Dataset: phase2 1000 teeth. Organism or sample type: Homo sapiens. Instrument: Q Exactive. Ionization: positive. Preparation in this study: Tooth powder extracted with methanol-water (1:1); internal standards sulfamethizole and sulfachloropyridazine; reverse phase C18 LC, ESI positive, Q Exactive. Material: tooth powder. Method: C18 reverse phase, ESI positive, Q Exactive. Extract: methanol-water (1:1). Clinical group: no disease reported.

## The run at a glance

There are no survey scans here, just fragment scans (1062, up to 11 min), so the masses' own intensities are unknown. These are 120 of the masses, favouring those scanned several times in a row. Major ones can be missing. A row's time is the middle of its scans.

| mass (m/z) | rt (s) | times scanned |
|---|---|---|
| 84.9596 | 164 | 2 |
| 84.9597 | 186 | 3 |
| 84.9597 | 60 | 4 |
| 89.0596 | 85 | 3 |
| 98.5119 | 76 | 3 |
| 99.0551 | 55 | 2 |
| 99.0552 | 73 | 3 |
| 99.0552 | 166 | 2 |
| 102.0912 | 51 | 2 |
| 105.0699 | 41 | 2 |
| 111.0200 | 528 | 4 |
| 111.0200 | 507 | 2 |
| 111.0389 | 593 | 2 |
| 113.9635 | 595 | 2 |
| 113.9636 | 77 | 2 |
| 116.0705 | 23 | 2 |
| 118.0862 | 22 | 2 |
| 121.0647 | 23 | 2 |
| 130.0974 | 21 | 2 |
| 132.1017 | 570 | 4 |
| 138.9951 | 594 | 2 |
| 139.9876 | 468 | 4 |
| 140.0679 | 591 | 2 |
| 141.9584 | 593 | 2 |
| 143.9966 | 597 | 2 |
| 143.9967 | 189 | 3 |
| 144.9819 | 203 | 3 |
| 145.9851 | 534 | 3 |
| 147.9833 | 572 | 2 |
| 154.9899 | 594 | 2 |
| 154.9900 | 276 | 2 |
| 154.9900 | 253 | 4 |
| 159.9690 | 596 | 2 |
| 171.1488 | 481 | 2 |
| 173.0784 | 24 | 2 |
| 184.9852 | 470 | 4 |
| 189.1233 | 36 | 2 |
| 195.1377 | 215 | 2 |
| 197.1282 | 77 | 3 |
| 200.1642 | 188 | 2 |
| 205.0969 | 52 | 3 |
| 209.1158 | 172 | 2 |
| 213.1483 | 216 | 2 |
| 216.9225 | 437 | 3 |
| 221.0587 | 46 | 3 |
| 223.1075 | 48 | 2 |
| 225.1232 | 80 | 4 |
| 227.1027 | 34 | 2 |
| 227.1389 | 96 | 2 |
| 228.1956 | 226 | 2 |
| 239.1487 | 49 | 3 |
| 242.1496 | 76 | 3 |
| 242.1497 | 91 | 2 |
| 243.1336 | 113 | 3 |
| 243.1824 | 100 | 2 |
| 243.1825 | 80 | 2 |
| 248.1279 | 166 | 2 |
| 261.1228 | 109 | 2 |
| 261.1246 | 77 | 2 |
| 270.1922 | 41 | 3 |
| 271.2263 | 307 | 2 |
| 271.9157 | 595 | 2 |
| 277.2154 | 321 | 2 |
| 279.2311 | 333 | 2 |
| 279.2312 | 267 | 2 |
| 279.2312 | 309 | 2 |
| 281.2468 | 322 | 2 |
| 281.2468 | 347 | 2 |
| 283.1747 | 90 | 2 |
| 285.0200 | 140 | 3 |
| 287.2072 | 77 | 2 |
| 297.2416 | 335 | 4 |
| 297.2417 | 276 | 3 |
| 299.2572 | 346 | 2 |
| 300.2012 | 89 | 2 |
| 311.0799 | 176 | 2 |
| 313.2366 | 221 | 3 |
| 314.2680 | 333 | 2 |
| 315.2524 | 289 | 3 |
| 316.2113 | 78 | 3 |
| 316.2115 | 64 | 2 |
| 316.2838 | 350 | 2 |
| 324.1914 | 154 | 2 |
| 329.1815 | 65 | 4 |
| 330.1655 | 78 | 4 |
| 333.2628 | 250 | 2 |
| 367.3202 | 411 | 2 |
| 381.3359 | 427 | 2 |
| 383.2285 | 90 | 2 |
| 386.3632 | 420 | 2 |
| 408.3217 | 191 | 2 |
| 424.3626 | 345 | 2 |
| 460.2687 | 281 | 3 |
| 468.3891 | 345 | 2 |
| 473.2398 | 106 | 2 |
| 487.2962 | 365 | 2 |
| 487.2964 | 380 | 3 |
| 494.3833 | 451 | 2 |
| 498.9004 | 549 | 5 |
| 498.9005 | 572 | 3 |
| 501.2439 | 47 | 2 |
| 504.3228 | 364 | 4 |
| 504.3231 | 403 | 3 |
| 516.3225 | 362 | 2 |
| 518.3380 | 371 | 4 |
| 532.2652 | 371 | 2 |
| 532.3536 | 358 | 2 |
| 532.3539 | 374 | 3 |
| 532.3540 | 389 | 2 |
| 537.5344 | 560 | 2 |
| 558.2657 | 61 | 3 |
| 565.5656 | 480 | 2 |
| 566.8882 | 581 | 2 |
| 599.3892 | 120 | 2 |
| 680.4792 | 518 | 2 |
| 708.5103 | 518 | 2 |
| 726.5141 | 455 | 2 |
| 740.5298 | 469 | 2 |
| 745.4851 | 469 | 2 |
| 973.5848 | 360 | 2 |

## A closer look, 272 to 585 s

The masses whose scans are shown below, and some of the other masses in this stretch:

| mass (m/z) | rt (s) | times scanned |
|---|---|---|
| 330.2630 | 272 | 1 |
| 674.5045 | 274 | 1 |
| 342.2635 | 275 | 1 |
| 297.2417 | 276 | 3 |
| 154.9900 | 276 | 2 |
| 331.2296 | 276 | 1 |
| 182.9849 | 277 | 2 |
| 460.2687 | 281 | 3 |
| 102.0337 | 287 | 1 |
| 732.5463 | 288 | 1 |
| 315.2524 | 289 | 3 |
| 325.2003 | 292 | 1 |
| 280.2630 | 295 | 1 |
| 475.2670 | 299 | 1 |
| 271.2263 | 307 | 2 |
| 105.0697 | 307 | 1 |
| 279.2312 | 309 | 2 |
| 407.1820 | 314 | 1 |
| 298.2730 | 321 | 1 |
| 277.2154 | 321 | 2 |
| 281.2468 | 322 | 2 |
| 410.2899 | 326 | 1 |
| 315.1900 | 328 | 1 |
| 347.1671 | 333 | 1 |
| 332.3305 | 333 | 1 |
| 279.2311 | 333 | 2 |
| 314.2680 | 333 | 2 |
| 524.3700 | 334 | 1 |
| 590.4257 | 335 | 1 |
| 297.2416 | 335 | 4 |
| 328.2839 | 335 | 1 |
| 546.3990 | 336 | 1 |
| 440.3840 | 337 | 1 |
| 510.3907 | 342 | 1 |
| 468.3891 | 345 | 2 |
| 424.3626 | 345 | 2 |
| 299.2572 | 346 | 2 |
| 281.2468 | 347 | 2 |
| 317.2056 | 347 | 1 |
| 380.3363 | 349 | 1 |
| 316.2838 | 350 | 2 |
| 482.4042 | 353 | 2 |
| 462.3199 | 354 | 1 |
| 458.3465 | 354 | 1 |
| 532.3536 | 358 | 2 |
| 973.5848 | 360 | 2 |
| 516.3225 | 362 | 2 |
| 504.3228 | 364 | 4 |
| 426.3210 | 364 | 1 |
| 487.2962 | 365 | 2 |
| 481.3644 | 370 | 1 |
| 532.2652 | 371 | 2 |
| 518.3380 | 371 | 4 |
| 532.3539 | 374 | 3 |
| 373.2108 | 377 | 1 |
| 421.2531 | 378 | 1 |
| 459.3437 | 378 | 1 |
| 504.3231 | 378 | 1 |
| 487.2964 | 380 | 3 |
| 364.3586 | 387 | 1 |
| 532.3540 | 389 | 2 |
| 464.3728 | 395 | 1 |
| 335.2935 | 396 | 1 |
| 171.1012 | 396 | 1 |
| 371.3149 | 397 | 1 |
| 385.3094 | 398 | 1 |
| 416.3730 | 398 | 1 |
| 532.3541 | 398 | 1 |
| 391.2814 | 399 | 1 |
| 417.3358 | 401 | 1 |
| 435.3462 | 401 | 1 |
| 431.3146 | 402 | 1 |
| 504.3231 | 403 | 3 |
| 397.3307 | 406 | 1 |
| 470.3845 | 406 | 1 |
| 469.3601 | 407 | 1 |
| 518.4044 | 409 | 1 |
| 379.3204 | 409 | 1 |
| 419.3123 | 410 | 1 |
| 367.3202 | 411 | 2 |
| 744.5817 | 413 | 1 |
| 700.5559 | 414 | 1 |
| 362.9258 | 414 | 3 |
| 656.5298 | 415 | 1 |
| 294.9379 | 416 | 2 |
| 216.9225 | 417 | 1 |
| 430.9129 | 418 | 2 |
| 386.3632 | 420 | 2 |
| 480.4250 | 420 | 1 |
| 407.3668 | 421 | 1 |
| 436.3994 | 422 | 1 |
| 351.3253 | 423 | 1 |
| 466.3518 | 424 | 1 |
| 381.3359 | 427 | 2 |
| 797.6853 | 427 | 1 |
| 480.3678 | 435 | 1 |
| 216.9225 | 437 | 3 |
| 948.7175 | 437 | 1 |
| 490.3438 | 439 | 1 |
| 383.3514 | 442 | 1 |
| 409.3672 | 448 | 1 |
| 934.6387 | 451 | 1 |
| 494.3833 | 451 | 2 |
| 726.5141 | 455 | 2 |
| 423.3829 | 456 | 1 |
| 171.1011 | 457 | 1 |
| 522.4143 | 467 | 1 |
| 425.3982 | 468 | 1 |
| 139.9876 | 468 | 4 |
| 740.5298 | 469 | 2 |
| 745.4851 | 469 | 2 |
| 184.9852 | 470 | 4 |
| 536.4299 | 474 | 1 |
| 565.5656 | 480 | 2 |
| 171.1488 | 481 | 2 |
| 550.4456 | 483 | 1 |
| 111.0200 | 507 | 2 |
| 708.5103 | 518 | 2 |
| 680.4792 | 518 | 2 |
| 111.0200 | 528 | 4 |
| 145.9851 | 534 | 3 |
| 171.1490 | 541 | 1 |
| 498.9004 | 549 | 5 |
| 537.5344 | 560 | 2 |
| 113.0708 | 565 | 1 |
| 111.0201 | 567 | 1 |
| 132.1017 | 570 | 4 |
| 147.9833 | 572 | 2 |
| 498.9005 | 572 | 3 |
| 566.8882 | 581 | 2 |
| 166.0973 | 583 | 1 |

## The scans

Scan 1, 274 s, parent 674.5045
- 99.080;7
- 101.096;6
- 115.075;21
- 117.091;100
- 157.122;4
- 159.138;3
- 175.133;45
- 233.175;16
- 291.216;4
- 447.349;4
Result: Assigned ions: 233.175 C12H25O4+, 175.133 C9H19O3+, 117.091 C6H13O2+, 115.075 C6H11O2+, 101.096 C6H13O+, 99.080 C6H11O+. [M+NH4]+ of C33H68O12, probably PPG (11), CC(O)COC(C)COC(C)COC(C)COC(C)COC(C)COC(C)COC(C)COC(C)COC(C)COC(C)CO. Estimated probability 0.71.
Structure candidates for C33H68O12 [M+NH4]+, most likely first: PPG (11), CC(O)COC(C)COC(C)COC(C)COC(C)COC(C)COC(C)COC(C)COC(C)COC(C)COC(C)CO (71%); something else (29%)

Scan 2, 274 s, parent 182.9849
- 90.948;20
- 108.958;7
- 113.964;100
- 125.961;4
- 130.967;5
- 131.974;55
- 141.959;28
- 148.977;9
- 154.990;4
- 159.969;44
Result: Likely inorganic or metal-containing ion. Estimated probability 0.80.

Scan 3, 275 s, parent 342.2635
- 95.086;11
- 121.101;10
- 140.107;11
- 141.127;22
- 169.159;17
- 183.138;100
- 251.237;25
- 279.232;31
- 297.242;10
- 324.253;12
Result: Composition C19H36NO4+; not identified further. Estimated probability 1.00.

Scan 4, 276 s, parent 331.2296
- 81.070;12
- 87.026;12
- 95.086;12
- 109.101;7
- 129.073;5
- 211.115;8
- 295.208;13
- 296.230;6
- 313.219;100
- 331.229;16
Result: Fragment formulas: 313.219 C18H33O2S+, 295.208 C18H31OS+, 109.101 C8H13+, 95.086 C7H11+, 87.026 C4H7S+, 81.070 C6H9+. C18H35O3S+; most likely C18H34O3S as [M+H]+. No structure assigned. Estimated probability 0.81.
Structure candidates for C18H34O3S [M+H]+, most likely first: O=C(O)CCCCCCCC1CCC(CCCCCCO)S1 (in silico) (7%); 8-[3-[(2R)-2-hydroxyoctyl]thiiran-2-yl]octanoic acid, CCCCCCC(O)CC1SC1CCCCCCCC(=O)O (4%); something else (89%)

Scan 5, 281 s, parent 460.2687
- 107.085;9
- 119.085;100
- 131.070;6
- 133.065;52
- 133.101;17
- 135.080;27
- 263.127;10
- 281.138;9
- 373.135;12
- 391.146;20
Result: C26H38NO6+; most likely C26H34O6 as [M+NH4]+. No structure assigned. Estimated probability 0.79.

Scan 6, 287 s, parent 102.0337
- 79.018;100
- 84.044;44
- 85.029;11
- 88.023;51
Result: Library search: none. No formula scored well.

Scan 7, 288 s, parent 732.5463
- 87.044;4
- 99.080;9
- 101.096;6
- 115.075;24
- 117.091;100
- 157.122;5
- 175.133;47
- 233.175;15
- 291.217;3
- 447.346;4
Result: Peaks explained: 175.133 C9H19O3+, 117.091 C6H13O2+, 115.075 C6H11O2+. [M+NH4]+ of C36H74O13, probably PPG (12), CC(O)COC(C)COC(C)COC(C)COC(C)COC(C)COC(C)COC(C)COC(C)COC(C)COC(C)COC(C)CO. Estimated probability 0.89. Likely class: Organooxygen compounds.
Structure candidates for C36H74O13 [M+NH4]+, most likely first: PPG (12), CC(O)COC(C)COC(C)COC(C)COC(C)COC(C)COC(C)COC(C)COC(C)COC(C)COC(C)COC(C)CO (89%); something else (11%)

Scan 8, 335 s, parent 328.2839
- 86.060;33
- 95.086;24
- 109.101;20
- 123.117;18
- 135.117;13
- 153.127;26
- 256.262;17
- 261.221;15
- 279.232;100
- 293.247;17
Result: Composition C19H38NO3+; not identified further. Estimated probability 1.00. Likely class: Fatty Acyls.

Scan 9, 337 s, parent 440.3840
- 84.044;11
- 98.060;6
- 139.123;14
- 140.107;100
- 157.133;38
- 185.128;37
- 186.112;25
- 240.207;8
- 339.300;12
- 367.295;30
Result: Tentatively CCCCCCCCCCCC(=O)NC(CCC(=O)NCCCC)C(=O)NCCCC or a related isomer (C25H49N3O3, [M+H]+). Estimated probability 0.54. Likely class: Carboxylic acids and derivatives.

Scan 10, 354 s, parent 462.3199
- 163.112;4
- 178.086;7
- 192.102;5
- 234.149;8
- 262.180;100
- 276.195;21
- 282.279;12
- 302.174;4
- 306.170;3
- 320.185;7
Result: Tentative composition C27H44NO5+. Estimated probability 0.74.

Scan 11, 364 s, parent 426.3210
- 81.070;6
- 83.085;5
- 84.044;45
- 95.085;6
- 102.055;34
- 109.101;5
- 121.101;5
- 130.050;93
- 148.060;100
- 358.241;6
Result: Assigned product ions: 148.060 C5H10NO4+, 130.050 C5H8NO3+. C24H44NO5+; most likely C24H43NO5 as [M+H]+. No structure assigned. Estimated probability 0.99.

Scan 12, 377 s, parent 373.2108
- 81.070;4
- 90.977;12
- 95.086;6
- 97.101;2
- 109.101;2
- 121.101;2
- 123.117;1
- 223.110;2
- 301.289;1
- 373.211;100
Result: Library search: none. No formula scored well. By mass alone: 121.101 C9H13+, 109.101 C8H13+, 97.101 C7H13+, 95.086 C7H11+, 81.070 C6H9+.

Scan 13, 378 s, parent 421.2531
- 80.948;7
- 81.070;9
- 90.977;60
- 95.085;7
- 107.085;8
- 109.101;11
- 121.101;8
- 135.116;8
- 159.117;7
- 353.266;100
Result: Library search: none. No formula scored well. By mass alone: 135.116 C10H15+, 121.101 C9H13+, 109.101 C8H13+, 107.085 C8H11+, 81.070 C6H9+.

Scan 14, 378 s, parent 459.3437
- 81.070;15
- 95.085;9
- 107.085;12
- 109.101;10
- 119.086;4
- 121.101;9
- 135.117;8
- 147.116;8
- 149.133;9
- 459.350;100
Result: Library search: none. Candidate ion formulas, none certain: C24H47N2O6+ 0.13. By mass alone: 121.101 C9H13+, 109.101 C8H13+, 107.085 C8H11+, 95.085 C7H11+, 81.070 C6H9+.

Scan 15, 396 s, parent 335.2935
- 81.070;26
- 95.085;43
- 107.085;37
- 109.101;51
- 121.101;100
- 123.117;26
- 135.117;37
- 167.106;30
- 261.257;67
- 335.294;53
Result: Assigned product ions: 261.257 C19H33+, 121.101 C9H13+, 109.101 C8H13+, 95.085 C7H11+. Composition C22H39O2+; not identified further. Estimated probability 1.00.

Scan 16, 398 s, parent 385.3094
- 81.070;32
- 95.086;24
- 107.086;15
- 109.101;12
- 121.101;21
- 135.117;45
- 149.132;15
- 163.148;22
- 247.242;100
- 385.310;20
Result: Tentative composition C26H41O2+. Estimated probability 0.83.

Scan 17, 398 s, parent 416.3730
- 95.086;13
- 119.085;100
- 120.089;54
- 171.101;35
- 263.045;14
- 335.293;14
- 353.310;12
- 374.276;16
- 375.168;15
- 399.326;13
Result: Tentative composition C24H50NO4+. A better scan would help confirm this. Estimated probability 0.83.
Structure candidates for C24H46O4 [M+NH4]+, most likely first: Dilauroyl peroxide, CCCCCCCCCCCC(=O)OOC(=O)CCCCCCCCCCC (18%); 9-oxo-9-pentadecan-7-yloxynonanoic acid, CCCCCCCCC(CCCCCC)OC(=O)CCCCCCCC(=O)O (7%); 9-oxo-9-pentadecan-8-yloxynonanoic acid, CCCCCCCC(CCCCCCC)OC(=O)CCCCCCCC(=O)O (7%); something else (68%)

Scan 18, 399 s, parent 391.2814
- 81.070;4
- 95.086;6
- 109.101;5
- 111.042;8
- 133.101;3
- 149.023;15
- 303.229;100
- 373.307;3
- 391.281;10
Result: Tentative composition C22H40NaO4+. Estimated probability 0.57. Likely class: Fatty Acyls.
Structure candidates for C22H40O4 [M+Na]+, most likely first: 8-butanoyloxyoctadec-9-enoic acid, CCCCCCCCC=CC(CCCCCCC(=O)O)OC(=O)CCC (7%); butanoyl (Z,12R)-12-hydroxyoctadec-9-enoate, CCCCCCC(O)CC=CCCCCCCCC(=O)OC(=O)CCC (6%); something else (87%)

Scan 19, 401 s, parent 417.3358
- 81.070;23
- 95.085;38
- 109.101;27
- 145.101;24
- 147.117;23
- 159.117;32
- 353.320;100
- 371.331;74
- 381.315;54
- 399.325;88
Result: Composition C27H45O3+; not identified further. Estimated probability 1.00.

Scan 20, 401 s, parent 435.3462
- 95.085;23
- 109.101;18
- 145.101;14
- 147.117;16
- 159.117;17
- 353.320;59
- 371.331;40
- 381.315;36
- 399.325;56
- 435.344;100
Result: Assigned product ions: 399.325 C27H43O2+, 353.320 C26H41+. Composition C27H47O4+; not identified further. Estimated probability 1.00.

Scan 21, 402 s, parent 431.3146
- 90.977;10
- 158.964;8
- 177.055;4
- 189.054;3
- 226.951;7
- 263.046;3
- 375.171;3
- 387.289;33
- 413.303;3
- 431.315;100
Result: Peaks explained: 413.303 C27H41O3+, 387.289 C25H39O3+, 189.054 C11H9O3+, 177.055 C10H9O3+. Tentative composition C27H43O4+. Estimated probability 0.56.

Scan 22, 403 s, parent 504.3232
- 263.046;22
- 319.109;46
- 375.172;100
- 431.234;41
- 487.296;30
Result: Fragments: 487.296 C29H44O4P+, 431.234 C25H36O4P+, 375.172 C21H28O4P+, 319.109 C17H20O4P+. Tentatively CC(C)(C)c1cc2c(c(C(C)(C)C)c1)OP(=O)(O)Oc1c(cc(C(C)(C)C)cc1C(C)(C)C)C2 (C29H43O4P, [M+NH4]+). Estimated probability 0.63.
Structure candidates for C29H43O4P [M+NH4]+, most likely first: CC(C)(C)c1cc2c(c(C(C)(C)C)c1)OP(=O)(O)Oc1c(cc(C(C)(C)C)cc1C(C)(C)C)C2 (63%); something else (37%)

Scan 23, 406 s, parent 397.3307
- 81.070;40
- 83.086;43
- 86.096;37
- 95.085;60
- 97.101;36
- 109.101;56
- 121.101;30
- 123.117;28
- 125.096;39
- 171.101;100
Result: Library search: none. No formula scored well. By mass alone: 171.101 C9H15O3+, 109.101 C8H13+, 95.085 C7H11+, 83.086 C6H11+, 81.070 C6H9+.

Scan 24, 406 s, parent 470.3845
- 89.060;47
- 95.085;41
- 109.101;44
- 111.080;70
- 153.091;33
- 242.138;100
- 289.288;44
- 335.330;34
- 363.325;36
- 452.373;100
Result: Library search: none. No formula scored well. Neutral losses: H2O to 452.373. By mass alone: 111.080 C7H11O+, 109.101 C8H13+, 95.085 C7H11+, 89.060 C4H9O2+. Commonly read as 89.060 (polyethylene glycol unit), though other structures fit.

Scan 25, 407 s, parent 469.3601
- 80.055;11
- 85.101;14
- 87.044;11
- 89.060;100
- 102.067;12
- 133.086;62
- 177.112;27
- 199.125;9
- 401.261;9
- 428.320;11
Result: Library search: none. No formula scored well. By mass alone: 133.086 C6H13O3+, 89.060 C4H9O2+, 87.044 C4H7O2+, 85.101 C6H13+. Commonly read as 133.086 (polyethylene glycol unit), 89.060 (polyethylene glycol unit), though other structures fit.

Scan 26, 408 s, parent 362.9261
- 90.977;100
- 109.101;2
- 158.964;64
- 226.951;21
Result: Likely salt cluster ion. Estimated probability 0.80.

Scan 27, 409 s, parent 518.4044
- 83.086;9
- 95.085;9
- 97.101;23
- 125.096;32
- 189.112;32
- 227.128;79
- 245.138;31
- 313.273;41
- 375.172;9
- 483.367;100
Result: Tentative composition C28H56NO7+.

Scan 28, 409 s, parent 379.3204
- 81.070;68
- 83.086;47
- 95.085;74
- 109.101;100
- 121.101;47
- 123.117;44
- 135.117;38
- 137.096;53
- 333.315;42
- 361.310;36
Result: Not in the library, but it fragments like FA 20:2 offset by +70.0419 = +C4H6O. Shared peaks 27, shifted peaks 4. Likely C24H42O3, observed as [M+H]+. The formula is firmer than the structure.

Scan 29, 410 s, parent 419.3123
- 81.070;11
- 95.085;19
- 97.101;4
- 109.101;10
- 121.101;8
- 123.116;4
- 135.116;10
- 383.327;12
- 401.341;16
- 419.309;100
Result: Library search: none. No formula scored well. By mass alone: 135.116 C10H15+, 121.101 C9H13+, 109.101 C8H13+, 95.085 C7H11+, 81.070 C6H9+.

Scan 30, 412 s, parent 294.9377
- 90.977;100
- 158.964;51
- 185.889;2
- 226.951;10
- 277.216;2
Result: Likely salt cluster ion. Estimated probability 0.80.

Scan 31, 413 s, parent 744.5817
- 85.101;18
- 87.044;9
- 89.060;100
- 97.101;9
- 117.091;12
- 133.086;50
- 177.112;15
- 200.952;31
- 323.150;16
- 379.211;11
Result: Tentatively CCCCCCCCCCCCCCCCOCCOCCOCCOCCOCCOCCOCCOCCOCCOCCOCCO or a related isomer (C38H78O12, [M+NH4]+). Estimated probability 0.60. Likely class: Organooxygen compounds.

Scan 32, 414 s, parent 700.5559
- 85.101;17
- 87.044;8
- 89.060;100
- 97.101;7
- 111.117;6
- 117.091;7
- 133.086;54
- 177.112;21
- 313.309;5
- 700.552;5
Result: Tentatively CCCCCCCCCCCCCCCCOCCOCCOCCOCCOCCOCCOCCOCCOCCOCCO or a related isomer (C36H74O11, [M+NH4]+). Estimated probability 0.51.

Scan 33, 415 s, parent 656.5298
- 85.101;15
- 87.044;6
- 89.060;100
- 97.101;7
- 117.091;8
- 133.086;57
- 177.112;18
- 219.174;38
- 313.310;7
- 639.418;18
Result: Tentatively CCCCCCCCCCCCCCCCOCCOCCOCCOCCOCCOCCOCCOCCOCCO or a related isomer (C34H70O10, [M+NH4]+). Estimated probability 0.64. Likely class: Organooxygen compounds.

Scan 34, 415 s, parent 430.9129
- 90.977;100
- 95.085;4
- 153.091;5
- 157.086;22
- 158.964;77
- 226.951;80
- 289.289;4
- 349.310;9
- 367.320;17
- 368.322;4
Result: Likely salt cluster ion. Estimated probability 0.80.

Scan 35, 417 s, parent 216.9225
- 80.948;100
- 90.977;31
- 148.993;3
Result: Reads as salt cluster ion (C2H2O4ClNa4+). Estimated probability 0.97.

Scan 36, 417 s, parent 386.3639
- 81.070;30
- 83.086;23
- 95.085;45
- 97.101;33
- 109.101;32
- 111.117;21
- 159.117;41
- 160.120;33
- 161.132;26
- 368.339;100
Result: Tentative composition C23H48NO3+. A better scan would help confirm this. Estimated probability 0.71.

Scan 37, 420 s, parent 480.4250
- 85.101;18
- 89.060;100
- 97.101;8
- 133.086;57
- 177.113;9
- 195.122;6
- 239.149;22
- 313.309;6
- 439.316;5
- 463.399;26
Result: Tentatively 2-[2-[2-[2-(2-hexadecoxyethoxy)ethoxy]ethoxy]ethoxy]ethanol, CCCCCCCCCCCCCCCCOCCOCCOCCOCCOCCO or a related isomer (C26H54O6, [M+NH4]+). Estimated probability 0.69.

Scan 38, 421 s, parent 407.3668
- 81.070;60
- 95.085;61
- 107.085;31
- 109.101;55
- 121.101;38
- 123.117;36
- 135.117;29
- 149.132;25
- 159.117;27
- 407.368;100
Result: Composition C30H47+; not identified further. Estimated probability 0.97.

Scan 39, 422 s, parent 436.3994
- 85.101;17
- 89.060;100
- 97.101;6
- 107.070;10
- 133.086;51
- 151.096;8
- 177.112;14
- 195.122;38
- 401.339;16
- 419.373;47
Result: Likely 2-[2-[2-(2-hexadecoxyethoxy)ethoxy]ethoxy]ethanol, CCCCCCCCCCCCCCCCOCCOCCOCCOCCO or a close isomer (C24H50O5, [M+NH4]+). Estimated probability 0.72.

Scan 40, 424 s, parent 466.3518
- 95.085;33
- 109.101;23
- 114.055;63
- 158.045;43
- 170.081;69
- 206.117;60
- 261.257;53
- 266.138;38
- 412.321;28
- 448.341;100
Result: C27H48NO5+; most likely C27H47NO5 as [M+H]+. No structure assigned. Estimated probability 0.89.

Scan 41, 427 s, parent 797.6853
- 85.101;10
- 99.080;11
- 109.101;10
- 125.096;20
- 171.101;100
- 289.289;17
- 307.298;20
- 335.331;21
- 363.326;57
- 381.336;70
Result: Tentative composition C48H93O8+. Estimated probability 0.78.

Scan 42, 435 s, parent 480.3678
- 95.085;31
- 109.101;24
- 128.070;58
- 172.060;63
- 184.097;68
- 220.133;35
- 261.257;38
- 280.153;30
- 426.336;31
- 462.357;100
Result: C28H50NO5+; most likely C28H49NO5 as [M+H]+. No structure assigned. Estimated probability 0.85.

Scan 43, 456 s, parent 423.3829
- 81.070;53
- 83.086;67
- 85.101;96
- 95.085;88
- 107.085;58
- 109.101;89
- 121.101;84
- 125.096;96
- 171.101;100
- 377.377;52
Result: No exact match. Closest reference: MG 18:1 ([M+H-H2O]+ 339.2894), shifted by +84.0939 (+C6H12). 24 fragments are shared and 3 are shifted. Ion formula C27H51O3+. Treat the relationship as a lead only.

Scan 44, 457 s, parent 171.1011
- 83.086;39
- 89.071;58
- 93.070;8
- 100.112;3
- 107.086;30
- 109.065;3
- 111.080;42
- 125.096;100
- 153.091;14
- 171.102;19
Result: Fragments: 125.096 C8H13O+, 111.080 C7H11O+. C9H15O3+; most likely C9H14O3 as [M+H]+. No structure assigned. Estimated probability 0.80.

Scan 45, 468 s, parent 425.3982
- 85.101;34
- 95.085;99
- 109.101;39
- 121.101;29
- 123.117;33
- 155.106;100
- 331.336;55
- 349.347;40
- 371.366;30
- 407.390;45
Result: Composition C27H53O3+; not identified further. Estimated probability 0.99.

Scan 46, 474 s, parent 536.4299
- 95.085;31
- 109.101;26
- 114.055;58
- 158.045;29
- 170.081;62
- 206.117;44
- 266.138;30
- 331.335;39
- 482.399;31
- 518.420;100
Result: Peaks explained: 518.420 C32H56NO4+, 170.081 C8H12NO3+, 114.055 C5H8NO2+. C32H58NO5+; most likely C32H57NO5 as [M+H]+. No structure assigned. Estimated probability 0.76.

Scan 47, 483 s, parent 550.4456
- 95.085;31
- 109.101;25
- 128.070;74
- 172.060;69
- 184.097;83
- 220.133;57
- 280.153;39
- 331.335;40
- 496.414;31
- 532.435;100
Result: Assigned product ions: 532.435 C33H58NO4+, 184.097 C9H14NO3+. C33H60NO5+; most likely C33H59NO5 as [M+H]+. No structure assigned. Estimated probability 0.91.

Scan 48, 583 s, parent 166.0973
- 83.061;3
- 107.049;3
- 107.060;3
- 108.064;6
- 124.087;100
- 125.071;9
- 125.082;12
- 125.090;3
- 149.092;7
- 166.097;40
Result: C8H12N3O+; most likely C8H11N3O as [M+H]+. No structure assigned. Estimated probability 0.88.
Structure candidates for C8H11N3O [M+H]+, most likely first: N-(2,5-dimethylpyrimidin-4-yl)acetamide, CC(=O)Nc1nc(C)ncc1C (in silico) (9%); CC(=O)Nc1cnc(C)nc1C (in silico) (4%); CC(=O)Nc1nc(C)cnc1C (in silico) (4%); something else (83%)

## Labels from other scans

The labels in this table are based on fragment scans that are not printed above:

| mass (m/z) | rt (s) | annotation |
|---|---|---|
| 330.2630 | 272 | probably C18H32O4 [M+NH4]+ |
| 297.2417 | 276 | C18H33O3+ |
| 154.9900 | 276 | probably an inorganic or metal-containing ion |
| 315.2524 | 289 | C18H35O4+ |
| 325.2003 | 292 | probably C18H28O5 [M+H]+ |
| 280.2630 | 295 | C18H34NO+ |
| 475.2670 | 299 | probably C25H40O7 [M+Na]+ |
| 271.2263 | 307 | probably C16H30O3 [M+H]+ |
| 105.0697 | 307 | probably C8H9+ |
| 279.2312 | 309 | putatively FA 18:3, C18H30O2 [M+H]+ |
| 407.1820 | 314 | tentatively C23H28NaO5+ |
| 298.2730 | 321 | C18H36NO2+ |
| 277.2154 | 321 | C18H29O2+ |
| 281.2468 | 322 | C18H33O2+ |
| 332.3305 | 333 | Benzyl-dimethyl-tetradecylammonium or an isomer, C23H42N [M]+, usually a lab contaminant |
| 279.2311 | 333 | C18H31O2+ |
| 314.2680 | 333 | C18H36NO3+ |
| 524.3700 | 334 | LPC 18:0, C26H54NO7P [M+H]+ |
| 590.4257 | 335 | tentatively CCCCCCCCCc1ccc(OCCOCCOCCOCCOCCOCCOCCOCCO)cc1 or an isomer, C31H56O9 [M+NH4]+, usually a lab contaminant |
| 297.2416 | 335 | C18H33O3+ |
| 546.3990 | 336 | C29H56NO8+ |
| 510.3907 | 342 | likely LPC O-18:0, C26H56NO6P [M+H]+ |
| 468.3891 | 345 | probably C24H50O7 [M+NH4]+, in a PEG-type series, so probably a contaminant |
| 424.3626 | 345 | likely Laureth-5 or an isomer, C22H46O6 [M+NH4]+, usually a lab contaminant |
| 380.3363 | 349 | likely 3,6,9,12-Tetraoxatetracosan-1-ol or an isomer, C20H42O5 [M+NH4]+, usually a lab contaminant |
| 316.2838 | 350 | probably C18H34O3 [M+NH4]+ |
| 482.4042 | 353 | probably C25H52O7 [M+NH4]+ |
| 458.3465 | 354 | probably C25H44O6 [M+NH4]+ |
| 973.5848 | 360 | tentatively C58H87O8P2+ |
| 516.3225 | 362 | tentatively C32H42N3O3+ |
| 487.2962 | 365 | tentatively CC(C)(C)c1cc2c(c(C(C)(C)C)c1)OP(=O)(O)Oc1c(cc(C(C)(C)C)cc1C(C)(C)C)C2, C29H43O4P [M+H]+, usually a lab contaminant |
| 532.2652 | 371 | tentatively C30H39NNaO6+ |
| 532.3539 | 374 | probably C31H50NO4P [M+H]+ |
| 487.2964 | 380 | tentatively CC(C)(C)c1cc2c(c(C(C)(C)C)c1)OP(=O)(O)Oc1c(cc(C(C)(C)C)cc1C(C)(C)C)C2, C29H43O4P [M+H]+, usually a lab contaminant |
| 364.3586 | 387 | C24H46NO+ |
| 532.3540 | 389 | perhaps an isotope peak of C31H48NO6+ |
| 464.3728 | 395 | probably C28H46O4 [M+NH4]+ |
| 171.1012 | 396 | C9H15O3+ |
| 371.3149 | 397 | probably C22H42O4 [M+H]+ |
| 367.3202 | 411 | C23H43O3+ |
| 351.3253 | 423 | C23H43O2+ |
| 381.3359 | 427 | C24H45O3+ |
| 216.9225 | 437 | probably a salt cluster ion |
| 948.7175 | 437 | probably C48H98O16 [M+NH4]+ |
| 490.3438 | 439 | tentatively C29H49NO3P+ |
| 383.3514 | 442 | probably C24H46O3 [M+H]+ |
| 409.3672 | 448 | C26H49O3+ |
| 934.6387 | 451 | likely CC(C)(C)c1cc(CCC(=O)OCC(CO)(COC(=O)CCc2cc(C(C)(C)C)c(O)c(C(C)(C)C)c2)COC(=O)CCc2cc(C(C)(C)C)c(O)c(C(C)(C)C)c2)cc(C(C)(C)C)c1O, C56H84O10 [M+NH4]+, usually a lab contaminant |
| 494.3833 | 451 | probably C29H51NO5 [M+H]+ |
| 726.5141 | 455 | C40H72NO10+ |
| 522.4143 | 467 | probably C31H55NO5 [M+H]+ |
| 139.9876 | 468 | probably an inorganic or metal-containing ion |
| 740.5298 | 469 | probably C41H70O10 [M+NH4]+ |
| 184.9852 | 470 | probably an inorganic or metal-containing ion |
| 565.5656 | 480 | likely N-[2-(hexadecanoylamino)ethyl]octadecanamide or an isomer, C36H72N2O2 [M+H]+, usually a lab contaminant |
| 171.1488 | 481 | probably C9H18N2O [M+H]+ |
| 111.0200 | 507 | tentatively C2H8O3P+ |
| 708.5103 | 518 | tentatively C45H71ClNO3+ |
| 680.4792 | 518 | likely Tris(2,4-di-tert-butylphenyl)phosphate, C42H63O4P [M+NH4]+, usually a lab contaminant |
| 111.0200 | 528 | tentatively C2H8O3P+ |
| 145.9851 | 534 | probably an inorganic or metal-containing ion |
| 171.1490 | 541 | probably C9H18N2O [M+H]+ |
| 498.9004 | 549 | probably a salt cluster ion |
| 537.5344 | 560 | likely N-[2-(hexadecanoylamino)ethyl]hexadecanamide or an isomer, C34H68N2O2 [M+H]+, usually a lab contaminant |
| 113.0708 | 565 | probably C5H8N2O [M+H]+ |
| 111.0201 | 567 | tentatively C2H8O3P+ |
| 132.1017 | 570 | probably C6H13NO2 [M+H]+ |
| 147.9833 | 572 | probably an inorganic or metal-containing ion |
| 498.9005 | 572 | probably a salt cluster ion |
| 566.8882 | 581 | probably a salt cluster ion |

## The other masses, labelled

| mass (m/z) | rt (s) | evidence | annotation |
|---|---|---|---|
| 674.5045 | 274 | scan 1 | likely PPG (11), C33H68O12 [M+NH4]+, usually a lab contaminant |
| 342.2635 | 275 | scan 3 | C19H36NO4+ |
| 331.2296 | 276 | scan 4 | probably C18H34O3S [M+H]+ |
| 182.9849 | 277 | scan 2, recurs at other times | probably an inorganic or metal-containing ion (perhaps background, or a peak's tail) |
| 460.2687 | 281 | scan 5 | probably C26H34O6 [M+NH4]+ |
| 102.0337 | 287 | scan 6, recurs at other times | unlabelled (perhaps background, or a peak's tail) |
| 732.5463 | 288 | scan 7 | likely PPG (12), C36H74O13 [M+NH4]+, usually a lab contaminant |
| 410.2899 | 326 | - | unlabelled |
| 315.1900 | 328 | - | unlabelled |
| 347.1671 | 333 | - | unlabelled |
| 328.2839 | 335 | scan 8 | C19H38NO3+ |
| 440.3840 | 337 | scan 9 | tentatively CCCCCCCCCCCC(=O)NC(CCC(=O)NCCCC)C(=O)NCCCC or an isomer, C25H49N3O3 [M+H]+, usually a lab contaminant |
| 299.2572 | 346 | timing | probably [M+H]+ of the molecule that gives 316.2838 (C18H34O3) |
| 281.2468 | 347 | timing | probably [M+H-H2O]+ of the molecule that gives 316.2838 (C18H34O3) |
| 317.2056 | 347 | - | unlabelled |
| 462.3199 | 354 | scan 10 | tentatively C27H44NO5+ |
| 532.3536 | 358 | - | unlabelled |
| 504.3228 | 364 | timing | probably [M+NH4]+ of the molecule that gives 487.2962 (C29H43O4P), usually a lab contaminant |
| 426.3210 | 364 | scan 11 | probably C24H43NO5 [M+H]+ |
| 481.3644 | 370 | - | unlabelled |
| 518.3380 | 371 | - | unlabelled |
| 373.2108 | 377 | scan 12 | unlabelled |
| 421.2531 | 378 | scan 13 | unlabelled |
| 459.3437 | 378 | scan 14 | unlabelled |
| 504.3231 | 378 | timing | probably [M+NH4]+ of the molecule that gives 487.2964 (C29H43O4P), usually a lab contaminant |
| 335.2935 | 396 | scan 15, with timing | probably [M+H-2H2O]+ of the molecule that gives 371.3149 (C22H42O4) |
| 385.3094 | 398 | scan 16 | tentatively C26H41O2+ |
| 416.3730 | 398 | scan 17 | tentatively C24H50NO4+ |
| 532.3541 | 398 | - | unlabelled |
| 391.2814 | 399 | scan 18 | tentatively C22H40NaO4+ |
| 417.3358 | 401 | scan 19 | C27H45O3+ |
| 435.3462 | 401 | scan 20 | C27H47O4+ |
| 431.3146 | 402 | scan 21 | tentatively C27H43O4+ |
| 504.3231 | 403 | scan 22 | tentatively CC(C)(C)c1cc2c(c(C(C)(C)C)c1)OP(=O)(O)Oc1c(cc(C(C)(C)C)cc1C(C)(C)C)C2, C29H43O4P [M+NH4]+, usually a lab contaminant |
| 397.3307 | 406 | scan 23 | unlabelled |
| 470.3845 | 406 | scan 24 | unlabelled |
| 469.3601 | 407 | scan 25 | unlabelled |
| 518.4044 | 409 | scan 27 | tentatively C28H56NO7+ |
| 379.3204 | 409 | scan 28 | probably C24H42O3 [M+H]+ |
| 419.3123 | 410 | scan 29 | unlabelled |
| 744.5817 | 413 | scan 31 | tentatively CCCCCCCCCCCCCCCCOCCOCCOCCOCCOCCOCCOCCOCCOCCOCCOCCO or an isomer, C38H78O12 [M+NH4]+, usually a lab contaminant |
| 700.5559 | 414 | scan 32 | tentatively CCCCCCCCCCCCCCCCOCCOCCOCCOCCOCCOCCOCCOCCOCCOCCO or an isomer, C36H74O11 [M+NH4]+, usually a lab contaminant |
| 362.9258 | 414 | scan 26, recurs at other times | probably a salt cluster ion (perhaps background, or a peak's tail) |
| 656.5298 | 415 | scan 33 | tentatively CCCCCCCCCCCCCCCCOCCOCCOCCOCCOCCOCCOCCOCCOCCO or an isomer, C34H70O10 [M+NH4]+, usually a lab contaminant |
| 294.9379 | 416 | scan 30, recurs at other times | probably a salt cluster ion (perhaps background, or a peak's tail) |
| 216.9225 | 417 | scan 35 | probably a salt cluster ion |
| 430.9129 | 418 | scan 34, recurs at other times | probably a salt cluster ion (perhaps background, or a peak's tail) |
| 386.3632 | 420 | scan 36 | tentatively C23H48NO3+ |
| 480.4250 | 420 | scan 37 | tentatively 2-[2-[2-[2-(2-hexadecoxyethoxy)ethoxy]ethoxy]ethoxy]ethanol or an isomer, C26H54O6 [M+NH4]+, usually a lab contaminant |
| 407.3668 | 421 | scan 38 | C30H47+ |
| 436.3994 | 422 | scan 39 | likely 2-[2-[2-(2-hexadecoxyethoxy)ethoxy]ethoxy]ethanol or an isomer, C24H50O5 [M+NH4]+, usually a lab contaminant |
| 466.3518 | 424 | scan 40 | probably C27H47NO5 [M+H]+ |
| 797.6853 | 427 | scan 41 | tentatively C48H93O8+ |
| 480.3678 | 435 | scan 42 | probably C28H49NO5 [M+H]+ |
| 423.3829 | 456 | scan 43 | C27H51O3+ |
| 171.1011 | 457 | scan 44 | probably C9H14O3 [M+H]+ |
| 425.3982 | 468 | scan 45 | C27H53O3+ |
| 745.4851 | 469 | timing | probably [M+Na]+ of the molecule that gives 740.5298 (C41H70O10) |
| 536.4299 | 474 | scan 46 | probably C32H57NO5 [M+H]+ |
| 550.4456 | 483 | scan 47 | probably C33H59NO5 [M+H]+ |
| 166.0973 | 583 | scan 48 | probably C8H11N3O [M+H]+ |

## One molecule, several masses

- At 350 s, 3 masses probably come from one molecule, C18H34O3: 316.2838 [M+NH4]+, 299.2572 [M+H]+ and 281.2468 [M+H-H2O]+.
- At 365 s, 2 masses probably come from one molecule, tentatively CC(C)(C)c1cc2c(c(C(C)(C)C)c1)OP(=O)(O)Oc1c(cc(C(C)(C)C)cc1C(C)(C)C)C2 (C29H43O4P), usually a lab contaminant: 487.2962 [M+H]+ and 504.3228 [M+NH4]+.
- At 380 s, 2 masses probably come from one molecule, tentatively CC(C)(C)c1cc2c(c(C(C)(C)C)c1)OP(=O)(O)Oc1c(cc(C(C)(C)C)cc1C(C)(C)C)C2 (C29H43O4P), usually a lab contaminant: 487.2964 [M+H]+ and 504.3231 [M+NH4]+.
- At 397 s, 2 masses probably come from one molecule, C22H42O4: 371.3149 [M+H]+ and 335.2935 [M+H-2H2O]+.
- At 469 s, 2 masses probably come from one molecule, C41H70O10: 740.5298 [M+NH4]+ and 745.4851 [M+Na]+.